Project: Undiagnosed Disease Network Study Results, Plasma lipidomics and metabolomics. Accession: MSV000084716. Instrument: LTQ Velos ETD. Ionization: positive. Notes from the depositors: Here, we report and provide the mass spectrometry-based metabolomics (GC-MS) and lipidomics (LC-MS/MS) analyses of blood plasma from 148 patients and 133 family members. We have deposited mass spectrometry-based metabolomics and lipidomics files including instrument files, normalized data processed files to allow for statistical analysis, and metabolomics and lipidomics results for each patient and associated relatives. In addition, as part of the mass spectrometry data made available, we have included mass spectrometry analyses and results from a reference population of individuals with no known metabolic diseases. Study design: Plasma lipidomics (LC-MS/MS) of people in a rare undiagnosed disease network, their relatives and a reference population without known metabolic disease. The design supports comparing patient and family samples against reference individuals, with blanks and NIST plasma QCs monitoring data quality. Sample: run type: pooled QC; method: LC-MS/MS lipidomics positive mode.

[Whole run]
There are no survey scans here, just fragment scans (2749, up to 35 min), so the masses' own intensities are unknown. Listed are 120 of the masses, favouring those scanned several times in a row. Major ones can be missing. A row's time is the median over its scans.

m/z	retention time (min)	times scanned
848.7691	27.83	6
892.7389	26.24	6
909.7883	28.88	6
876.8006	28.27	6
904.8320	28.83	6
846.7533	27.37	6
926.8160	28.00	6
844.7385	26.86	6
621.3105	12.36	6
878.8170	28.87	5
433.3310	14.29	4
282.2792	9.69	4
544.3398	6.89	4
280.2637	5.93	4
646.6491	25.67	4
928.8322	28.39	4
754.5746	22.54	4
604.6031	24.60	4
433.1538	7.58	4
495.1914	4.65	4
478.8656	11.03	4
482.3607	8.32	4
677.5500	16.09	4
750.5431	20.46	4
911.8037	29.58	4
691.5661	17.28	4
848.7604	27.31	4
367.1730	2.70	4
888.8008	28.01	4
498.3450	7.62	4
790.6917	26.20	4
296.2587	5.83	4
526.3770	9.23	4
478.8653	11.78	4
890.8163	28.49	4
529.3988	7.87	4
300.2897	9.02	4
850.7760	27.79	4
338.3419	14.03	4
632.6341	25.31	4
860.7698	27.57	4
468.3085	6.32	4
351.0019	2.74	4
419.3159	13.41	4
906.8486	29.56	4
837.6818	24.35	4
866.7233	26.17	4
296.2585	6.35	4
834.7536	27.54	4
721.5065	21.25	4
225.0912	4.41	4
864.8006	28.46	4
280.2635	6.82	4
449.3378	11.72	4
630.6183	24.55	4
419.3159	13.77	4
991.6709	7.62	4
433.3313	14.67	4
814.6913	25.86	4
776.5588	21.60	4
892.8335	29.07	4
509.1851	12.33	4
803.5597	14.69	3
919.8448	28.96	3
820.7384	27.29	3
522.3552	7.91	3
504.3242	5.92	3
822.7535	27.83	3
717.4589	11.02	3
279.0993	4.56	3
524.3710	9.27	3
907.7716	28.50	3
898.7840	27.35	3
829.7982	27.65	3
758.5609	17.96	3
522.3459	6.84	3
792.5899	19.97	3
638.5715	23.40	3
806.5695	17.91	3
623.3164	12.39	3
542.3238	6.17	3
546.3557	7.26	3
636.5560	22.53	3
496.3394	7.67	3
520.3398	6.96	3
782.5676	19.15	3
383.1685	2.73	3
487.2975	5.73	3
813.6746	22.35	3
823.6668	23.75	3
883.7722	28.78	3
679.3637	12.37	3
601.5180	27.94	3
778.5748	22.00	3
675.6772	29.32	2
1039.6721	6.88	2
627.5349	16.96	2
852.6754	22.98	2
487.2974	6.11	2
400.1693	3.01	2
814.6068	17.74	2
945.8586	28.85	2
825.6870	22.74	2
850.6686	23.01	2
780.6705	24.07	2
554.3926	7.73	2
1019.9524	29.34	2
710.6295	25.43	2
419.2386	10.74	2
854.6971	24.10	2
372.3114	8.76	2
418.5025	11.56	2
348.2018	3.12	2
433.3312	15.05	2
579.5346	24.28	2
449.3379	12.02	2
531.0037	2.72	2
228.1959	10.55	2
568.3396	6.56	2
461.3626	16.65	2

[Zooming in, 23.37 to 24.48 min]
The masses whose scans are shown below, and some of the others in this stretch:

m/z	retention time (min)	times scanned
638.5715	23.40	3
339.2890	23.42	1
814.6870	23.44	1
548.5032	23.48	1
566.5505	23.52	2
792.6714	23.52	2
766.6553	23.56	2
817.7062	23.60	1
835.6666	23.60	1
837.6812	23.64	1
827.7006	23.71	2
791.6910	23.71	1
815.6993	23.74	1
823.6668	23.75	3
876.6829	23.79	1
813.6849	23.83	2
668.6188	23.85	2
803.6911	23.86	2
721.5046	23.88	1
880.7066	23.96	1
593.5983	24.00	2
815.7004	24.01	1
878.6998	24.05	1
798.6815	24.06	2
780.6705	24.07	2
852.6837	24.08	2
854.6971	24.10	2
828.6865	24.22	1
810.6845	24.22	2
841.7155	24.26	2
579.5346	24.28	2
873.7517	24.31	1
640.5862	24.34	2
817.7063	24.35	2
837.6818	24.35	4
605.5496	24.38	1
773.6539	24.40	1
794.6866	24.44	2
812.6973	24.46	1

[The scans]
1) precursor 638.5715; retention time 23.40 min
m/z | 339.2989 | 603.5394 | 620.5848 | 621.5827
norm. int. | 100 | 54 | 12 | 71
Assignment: The ion is C39H76NO5+. A better scan would help confirm this. Some main peaks are unassigned, so the spectrum may be mixed.

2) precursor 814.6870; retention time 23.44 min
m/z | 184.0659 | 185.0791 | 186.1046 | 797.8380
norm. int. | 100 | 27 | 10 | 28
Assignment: Ion formula probably C47H94N2O6P+. What was isolated is the M+1 isotope of that ion.

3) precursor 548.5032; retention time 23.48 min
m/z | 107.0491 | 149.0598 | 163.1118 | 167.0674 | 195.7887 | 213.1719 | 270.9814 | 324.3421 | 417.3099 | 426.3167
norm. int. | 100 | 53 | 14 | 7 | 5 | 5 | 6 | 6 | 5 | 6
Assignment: Likely Irganox 1076, CCCCCCCCCCCCCCCCCCOC(=O)CCc1cc(C(C)(C)C)c(O)c(C(C)(C)C)c1 or a close isomer (C35H62O3, [M+NH4]+). Likely class: Fatty Acyls.
Assigned peaks:
  m/z 107.0491 C7H7O+
  m/z 149.0598 C9H9O2+
  m/z 163.1118 C11H15O+

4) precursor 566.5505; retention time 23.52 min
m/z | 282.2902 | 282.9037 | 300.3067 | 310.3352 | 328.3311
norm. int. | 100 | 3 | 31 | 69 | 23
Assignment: The ion is C36H72NO3+. A better scan would help confirm this.

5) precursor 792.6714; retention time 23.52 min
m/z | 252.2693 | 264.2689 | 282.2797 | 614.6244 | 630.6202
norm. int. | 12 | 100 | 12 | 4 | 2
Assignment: Likely the lipid HexCer 42:2;O2 (C48H91NO8, [M+H-H2O]+).
Assigned peaks:
  m/z 252.2693 C17H34N+
  m/z 264.2689 C18H34N+
  m/z 282.2797 C18H36NO+
  m/z 614.6244 C42H80NO+

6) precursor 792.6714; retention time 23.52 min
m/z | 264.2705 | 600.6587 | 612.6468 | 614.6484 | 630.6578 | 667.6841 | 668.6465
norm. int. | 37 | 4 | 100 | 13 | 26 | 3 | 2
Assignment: Likely formula C48H91NO8 ([M+H-H2O]+, ion C48H90NO7+).
Assigned peaks:
  m/z 612.6468 C43H82N+
  m/z 630.6578 C43H84NO+

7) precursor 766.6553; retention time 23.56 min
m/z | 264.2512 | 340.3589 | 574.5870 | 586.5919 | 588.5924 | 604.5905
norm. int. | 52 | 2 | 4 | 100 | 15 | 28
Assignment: Likely formula C46H89NO8 ([M+H-H2O]+, ion C46H88NO7+). A better scan would help confirm this.
Assigned peaks:
  m/z 586.5919 C40H76NO+

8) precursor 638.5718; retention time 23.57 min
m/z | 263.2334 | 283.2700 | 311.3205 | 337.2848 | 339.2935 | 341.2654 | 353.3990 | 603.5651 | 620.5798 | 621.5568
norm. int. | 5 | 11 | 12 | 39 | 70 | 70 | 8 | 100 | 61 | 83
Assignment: Ion formula probably C39H76NO5+. Some main peaks are unassigned, so the spectrum may be mixed.

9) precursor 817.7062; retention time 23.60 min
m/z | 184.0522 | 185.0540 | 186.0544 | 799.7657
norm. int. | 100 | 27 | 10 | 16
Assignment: Tentatively the lipid SM 42:1;O2 (C47H95N2O6P, [M+H]+). What was isolated is the M+2 isotope of that ion.

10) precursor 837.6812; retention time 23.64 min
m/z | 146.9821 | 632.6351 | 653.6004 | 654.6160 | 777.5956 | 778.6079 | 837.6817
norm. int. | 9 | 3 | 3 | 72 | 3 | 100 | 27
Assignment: Likely the lipid SM 42:1;O2 (C47H95N2O6P, [M+Na]+).
Assigned peaks:
  m/z 146.9821 C2H5NaO4P+
  m/z 778.6079 C44H86NNaO6P+ (loss of C3H9N)
  m/z 837.6817 C47H95N2NaO6P+ precursor

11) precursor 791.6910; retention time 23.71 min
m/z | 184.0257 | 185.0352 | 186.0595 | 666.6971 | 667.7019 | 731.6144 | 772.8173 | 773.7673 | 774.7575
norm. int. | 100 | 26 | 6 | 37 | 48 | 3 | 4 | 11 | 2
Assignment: Ion formula probably C45H94N2O6P+. What was isolated is the M+2 isotope of that ion.

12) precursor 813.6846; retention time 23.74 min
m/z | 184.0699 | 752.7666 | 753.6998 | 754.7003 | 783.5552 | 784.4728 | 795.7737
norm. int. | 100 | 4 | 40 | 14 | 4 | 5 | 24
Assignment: Ion formula probably C47H94N2O6P+.

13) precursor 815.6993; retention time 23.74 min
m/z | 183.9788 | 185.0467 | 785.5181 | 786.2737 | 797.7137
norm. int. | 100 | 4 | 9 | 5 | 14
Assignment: Ion formula probably C47H96N2O6P+.

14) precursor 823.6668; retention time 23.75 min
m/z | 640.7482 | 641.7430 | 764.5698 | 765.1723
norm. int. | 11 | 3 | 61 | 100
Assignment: The ion is C46H93N2NaO6P+. A better scan would help confirm this. Some main peaks are unassigned, so the spectrum may be mixed.

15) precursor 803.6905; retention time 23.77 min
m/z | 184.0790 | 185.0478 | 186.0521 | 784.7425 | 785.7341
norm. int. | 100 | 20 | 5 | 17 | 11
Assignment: Ion formula probably C46H94N2O6P+. What was isolated is the M+2 isotope of that ion.

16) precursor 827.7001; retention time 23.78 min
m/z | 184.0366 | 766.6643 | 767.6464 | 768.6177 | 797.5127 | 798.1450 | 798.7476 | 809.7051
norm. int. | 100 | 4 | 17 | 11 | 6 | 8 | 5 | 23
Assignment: Tentatively the lipid SM 43:2;O2 (C48H95N2O6P, [M+H]+).
Assigned peaks:
  m/z 184.0366 C4H11NO5P+
  m/z 767.6464 C45H88N2O5P+ (loss of C3H8O)

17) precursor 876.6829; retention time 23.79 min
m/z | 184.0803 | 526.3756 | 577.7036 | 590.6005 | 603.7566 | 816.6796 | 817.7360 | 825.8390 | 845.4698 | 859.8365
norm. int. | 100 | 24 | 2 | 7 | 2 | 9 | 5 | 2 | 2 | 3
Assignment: Ion formula probably C50H96NNaO7P+. Another ion of the same compound would help confirm this.

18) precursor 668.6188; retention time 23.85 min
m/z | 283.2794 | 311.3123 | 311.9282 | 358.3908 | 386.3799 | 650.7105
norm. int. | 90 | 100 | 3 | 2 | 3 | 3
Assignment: Ion formula probably C41H82NO5+. A better scan would help confirm this. Some main peaks are unassigned, so the spectrum may be mixed.

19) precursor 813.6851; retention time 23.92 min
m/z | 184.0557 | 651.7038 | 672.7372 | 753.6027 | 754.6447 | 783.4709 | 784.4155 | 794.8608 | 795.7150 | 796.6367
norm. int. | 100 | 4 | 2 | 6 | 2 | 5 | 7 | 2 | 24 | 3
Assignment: Ion formula probably C47H94N2O6P+. Some main peaks are unassigned, so the spectrum may be mixed.

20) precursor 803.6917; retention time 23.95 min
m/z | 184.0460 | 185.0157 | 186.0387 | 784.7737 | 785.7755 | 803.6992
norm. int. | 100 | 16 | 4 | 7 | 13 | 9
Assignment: Ion formula probably C46H94N2O6P+. What was isolated is the M+2 isotope of that ion.

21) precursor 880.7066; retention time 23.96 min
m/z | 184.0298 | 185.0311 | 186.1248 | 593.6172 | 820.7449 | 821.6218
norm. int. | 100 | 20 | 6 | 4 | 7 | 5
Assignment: Ion formula probably C52H97NO7P+. What was isolated is the M+2 isotope of that ion.

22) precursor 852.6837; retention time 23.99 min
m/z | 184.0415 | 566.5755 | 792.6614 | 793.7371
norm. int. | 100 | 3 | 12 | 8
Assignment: The ion is C50H95NO7P+. A better scan would help confirm this.

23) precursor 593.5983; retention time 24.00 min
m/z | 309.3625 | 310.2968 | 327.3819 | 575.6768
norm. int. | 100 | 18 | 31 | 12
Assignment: Ion formula probably C38H77N2O2+. A better scan would help confirm this. Some main peaks are unassigned, so the spectrum may be mixed.

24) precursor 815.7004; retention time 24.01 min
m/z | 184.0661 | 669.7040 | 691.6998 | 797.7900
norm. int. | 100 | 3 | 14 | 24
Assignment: Ion formula probably C47H96N2O6P+.

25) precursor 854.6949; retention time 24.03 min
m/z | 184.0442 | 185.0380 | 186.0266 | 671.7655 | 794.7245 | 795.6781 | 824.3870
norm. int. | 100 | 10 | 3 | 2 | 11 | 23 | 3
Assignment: Ion formula probably C50H97NO7P+. A better scan would help confirm this.

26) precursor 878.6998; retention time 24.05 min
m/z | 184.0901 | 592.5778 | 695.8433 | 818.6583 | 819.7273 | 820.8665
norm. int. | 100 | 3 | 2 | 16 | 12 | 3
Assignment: Ion formula probably C52H97NO7P+.

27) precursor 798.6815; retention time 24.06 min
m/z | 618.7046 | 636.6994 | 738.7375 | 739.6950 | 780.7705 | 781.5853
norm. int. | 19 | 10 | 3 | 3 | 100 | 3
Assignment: The ion is C47H92NO8+. A better scan would help confirm this. Some main peaks are unassigned, so the spectrum may be mixed.

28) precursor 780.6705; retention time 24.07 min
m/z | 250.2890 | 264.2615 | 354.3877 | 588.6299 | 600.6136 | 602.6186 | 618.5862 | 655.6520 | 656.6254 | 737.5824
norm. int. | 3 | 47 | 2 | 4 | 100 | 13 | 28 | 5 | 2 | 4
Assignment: The ion is C47H90NO7+. A better scan would help confirm this.

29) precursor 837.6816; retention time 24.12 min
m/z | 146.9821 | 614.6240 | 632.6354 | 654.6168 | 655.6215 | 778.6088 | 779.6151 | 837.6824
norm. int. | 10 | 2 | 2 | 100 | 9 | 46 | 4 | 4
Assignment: Likely the lipid SM 42:1;O2 (C47H95N2O6P, [M+Na]+).
Assigned peaks:
  m/z 146.9821 C2H5NaO4P+
  m/z 778.6088 C44H86NNaO6P+ (loss of C3H9N)
  m/z 837.6824 C47H95N2NaO6P+ precursor

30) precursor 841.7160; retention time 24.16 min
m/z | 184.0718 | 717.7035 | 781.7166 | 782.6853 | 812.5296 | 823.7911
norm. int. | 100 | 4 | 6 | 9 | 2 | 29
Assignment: Ion formula probably C49H98N2O6P+. A better scan would help confirm this.

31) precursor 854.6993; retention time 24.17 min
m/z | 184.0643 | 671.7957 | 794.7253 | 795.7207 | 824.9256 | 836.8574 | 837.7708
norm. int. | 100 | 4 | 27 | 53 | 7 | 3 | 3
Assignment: Ion formula probably C50H97NO7P+. A better scan would help confirm this.

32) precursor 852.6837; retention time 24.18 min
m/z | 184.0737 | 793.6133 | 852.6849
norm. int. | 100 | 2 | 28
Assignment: Lipid PC O-42:4 (C50H94NO7P, [M+H]+); chains and positions are not fixed.
Assigned peaks:
  m/z 184.0737 C5H15NO4P+
  m/z 852.6849 C50H95NO7P+ precursor

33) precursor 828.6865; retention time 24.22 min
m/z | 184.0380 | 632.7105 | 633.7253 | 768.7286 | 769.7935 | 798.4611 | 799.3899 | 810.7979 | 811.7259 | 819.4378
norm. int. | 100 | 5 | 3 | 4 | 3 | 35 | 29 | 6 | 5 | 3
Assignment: Ion formula probably C48H95NO7P+. A better scan would help confirm this.

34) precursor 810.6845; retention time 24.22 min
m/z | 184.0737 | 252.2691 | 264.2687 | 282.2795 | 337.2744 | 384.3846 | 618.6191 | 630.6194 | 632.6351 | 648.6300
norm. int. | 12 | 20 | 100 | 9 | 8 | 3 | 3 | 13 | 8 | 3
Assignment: Fragments are those of a hexosylceramide. Mass fits HexCer 18:1;O2/24:1, C48H91NO8, as [M+H]+.
Assigned peaks:
  m/z 252.2691 C17H34N+
  m/z 264.2687 C18H34N+
  m/z 282.2795 C18H36NO+
  m/z 337.2744 C21H37O3+
  m/z 630.6194 C42H80NO2+
  m/z 632.6351 C42H82NO2+

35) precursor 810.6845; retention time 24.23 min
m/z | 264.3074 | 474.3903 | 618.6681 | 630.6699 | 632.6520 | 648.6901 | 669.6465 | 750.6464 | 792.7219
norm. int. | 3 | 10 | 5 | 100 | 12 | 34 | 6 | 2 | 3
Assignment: Ion formula probably C48H92NO8+. A better scan would help confirm this.

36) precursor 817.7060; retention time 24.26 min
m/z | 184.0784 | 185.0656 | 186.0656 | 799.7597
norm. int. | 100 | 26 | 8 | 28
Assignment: Ion formula probably C47H96N2O6P+. What was isolated is the M+2 isotope of that ion.

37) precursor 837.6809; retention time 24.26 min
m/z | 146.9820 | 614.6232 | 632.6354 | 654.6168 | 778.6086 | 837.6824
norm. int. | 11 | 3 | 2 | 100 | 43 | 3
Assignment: Likely the lipid SM 42:1;O2 (C47H95N2O6P, [M+Na]+).
Assigned peaks:
  m/z 146.9820 C2H5NaO4P+
  m/z 778.6086 C44H86NNaO6P+ (loss of C3H9N)
  m/z 837.6824 C47H95N2NaO6P+ precursor

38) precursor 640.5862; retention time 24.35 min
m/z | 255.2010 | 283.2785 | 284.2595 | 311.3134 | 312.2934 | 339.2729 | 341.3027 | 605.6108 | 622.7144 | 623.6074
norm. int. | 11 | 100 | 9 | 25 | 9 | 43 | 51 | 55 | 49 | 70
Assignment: Ion formula probably C39H78NO5+. Some main peaks are unassigned, so the spectrum may be mixed.

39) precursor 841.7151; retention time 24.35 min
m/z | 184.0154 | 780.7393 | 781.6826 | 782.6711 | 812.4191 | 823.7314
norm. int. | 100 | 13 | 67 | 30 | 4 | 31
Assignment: Likely the lipid SM 44:2;O2 (C49H97N2O6P, [M+H]+). A better scan would help confirm this.
Assigned peaks:
  m/z 184.0154 C7H7NO3P+
  m/z 781.6826 C48H94O5P+ (loss of CH4N2O)

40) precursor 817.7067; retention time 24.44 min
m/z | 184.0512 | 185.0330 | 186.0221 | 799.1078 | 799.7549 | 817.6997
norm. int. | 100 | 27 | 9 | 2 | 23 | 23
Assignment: Ion formula probably C47H96N2O6P+. What was isolated is the M+2 isotope of that ion.

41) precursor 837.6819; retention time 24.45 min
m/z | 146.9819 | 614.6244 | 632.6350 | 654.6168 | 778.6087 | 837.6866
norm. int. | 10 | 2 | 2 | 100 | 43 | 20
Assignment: Likely the lipid SM 42:1;O2 (C47H95N2O6P, [M+Na]+).
Assigned peaks:
  m/z 146.9819 C2H5NaO4P+
  m/z 778.6087 C44H86NNaO6P+ (loss of C3H9N)
  m/z 837.6866 C47H95N2NaO6P+ precursor

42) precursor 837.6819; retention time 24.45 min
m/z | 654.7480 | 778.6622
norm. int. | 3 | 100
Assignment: The ion is C47H95N2NaO6P+. A better scan would help confirm this.

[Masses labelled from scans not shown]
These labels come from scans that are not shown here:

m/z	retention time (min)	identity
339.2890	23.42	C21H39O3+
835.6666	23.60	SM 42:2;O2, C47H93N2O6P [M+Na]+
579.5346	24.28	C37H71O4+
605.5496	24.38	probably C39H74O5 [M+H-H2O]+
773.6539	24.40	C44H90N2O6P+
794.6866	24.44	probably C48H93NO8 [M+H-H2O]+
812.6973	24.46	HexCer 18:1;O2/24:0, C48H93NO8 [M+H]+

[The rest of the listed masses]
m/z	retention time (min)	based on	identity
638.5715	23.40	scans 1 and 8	probably C39H76NO5+ (the spectrum may be mixed)
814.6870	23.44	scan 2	perhaps an isotope peak of C47H94N2O6P+
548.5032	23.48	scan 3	likely Irganox 1076 or an isomer, C35H62O3 [M+NH4]+, usually a lab contaminant
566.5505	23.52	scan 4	probably C36H72NO3+
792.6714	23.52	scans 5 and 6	likely HexCer 42:2;O2, C48H91NO8 [M+H-H2O]+
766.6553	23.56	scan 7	probably C46H89NO8 [M+H-H2O]+
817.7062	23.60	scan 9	perhaps an isotope peak of C47H96N2O6P+
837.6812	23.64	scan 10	likely SM 42:1;O2, C47H95N2O6P [M+Na]+
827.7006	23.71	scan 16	tentatively SM 43:2;O2, C48H95N2O6P [M+H]+
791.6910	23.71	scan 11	perhaps an isotope peak of C45H94N2O6P+
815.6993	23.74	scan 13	tentatively C47H96N2O6P+
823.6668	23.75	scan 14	probably C46H93N2NaO6P+ (the spectrum may be mixed)
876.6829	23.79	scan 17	tentatively C50H96NNaO7P+
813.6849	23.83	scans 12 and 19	tentatively C47H94N2O6P+
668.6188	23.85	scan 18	tentatively C41H82NO5+ (the spectrum may be mixed)
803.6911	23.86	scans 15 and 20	perhaps an isotope peak of C46H94N2O6P+
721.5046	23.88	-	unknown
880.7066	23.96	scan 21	perhaps an isotope peak of C52H97NO7P+
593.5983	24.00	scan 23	tentatively C38H77N2O2+ (the spectrum may be mixed)
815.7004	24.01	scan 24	tentatively C47H96N2O6P+
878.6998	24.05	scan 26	tentatively C52H97NO7P+
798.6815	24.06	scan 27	probably C47H92NO8+ (the spectrum may be mixed)
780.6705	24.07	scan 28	probably C47H90NO7+
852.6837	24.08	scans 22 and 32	PC O-42:4, C50H94NO7P [M+H]+
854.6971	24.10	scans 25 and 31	tentatively C50H97NO7P+
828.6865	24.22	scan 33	tentatively C48H95NO7P+
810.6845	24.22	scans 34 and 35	HexCer 18:1;O2/24:1, C48H91NO8 [M+H]+
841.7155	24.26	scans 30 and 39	likely SM 44:2;O2, C49H97N2O6P [M+H]+
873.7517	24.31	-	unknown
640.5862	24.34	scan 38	tentatively C39H78NO5+ (the spectrum may be mixed)
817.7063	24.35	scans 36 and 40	perhaps an isotope peak of C47H96N2O6P+
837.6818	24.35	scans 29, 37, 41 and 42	likely SM 42:1;O2, C47H95N2O6P [M+Na]+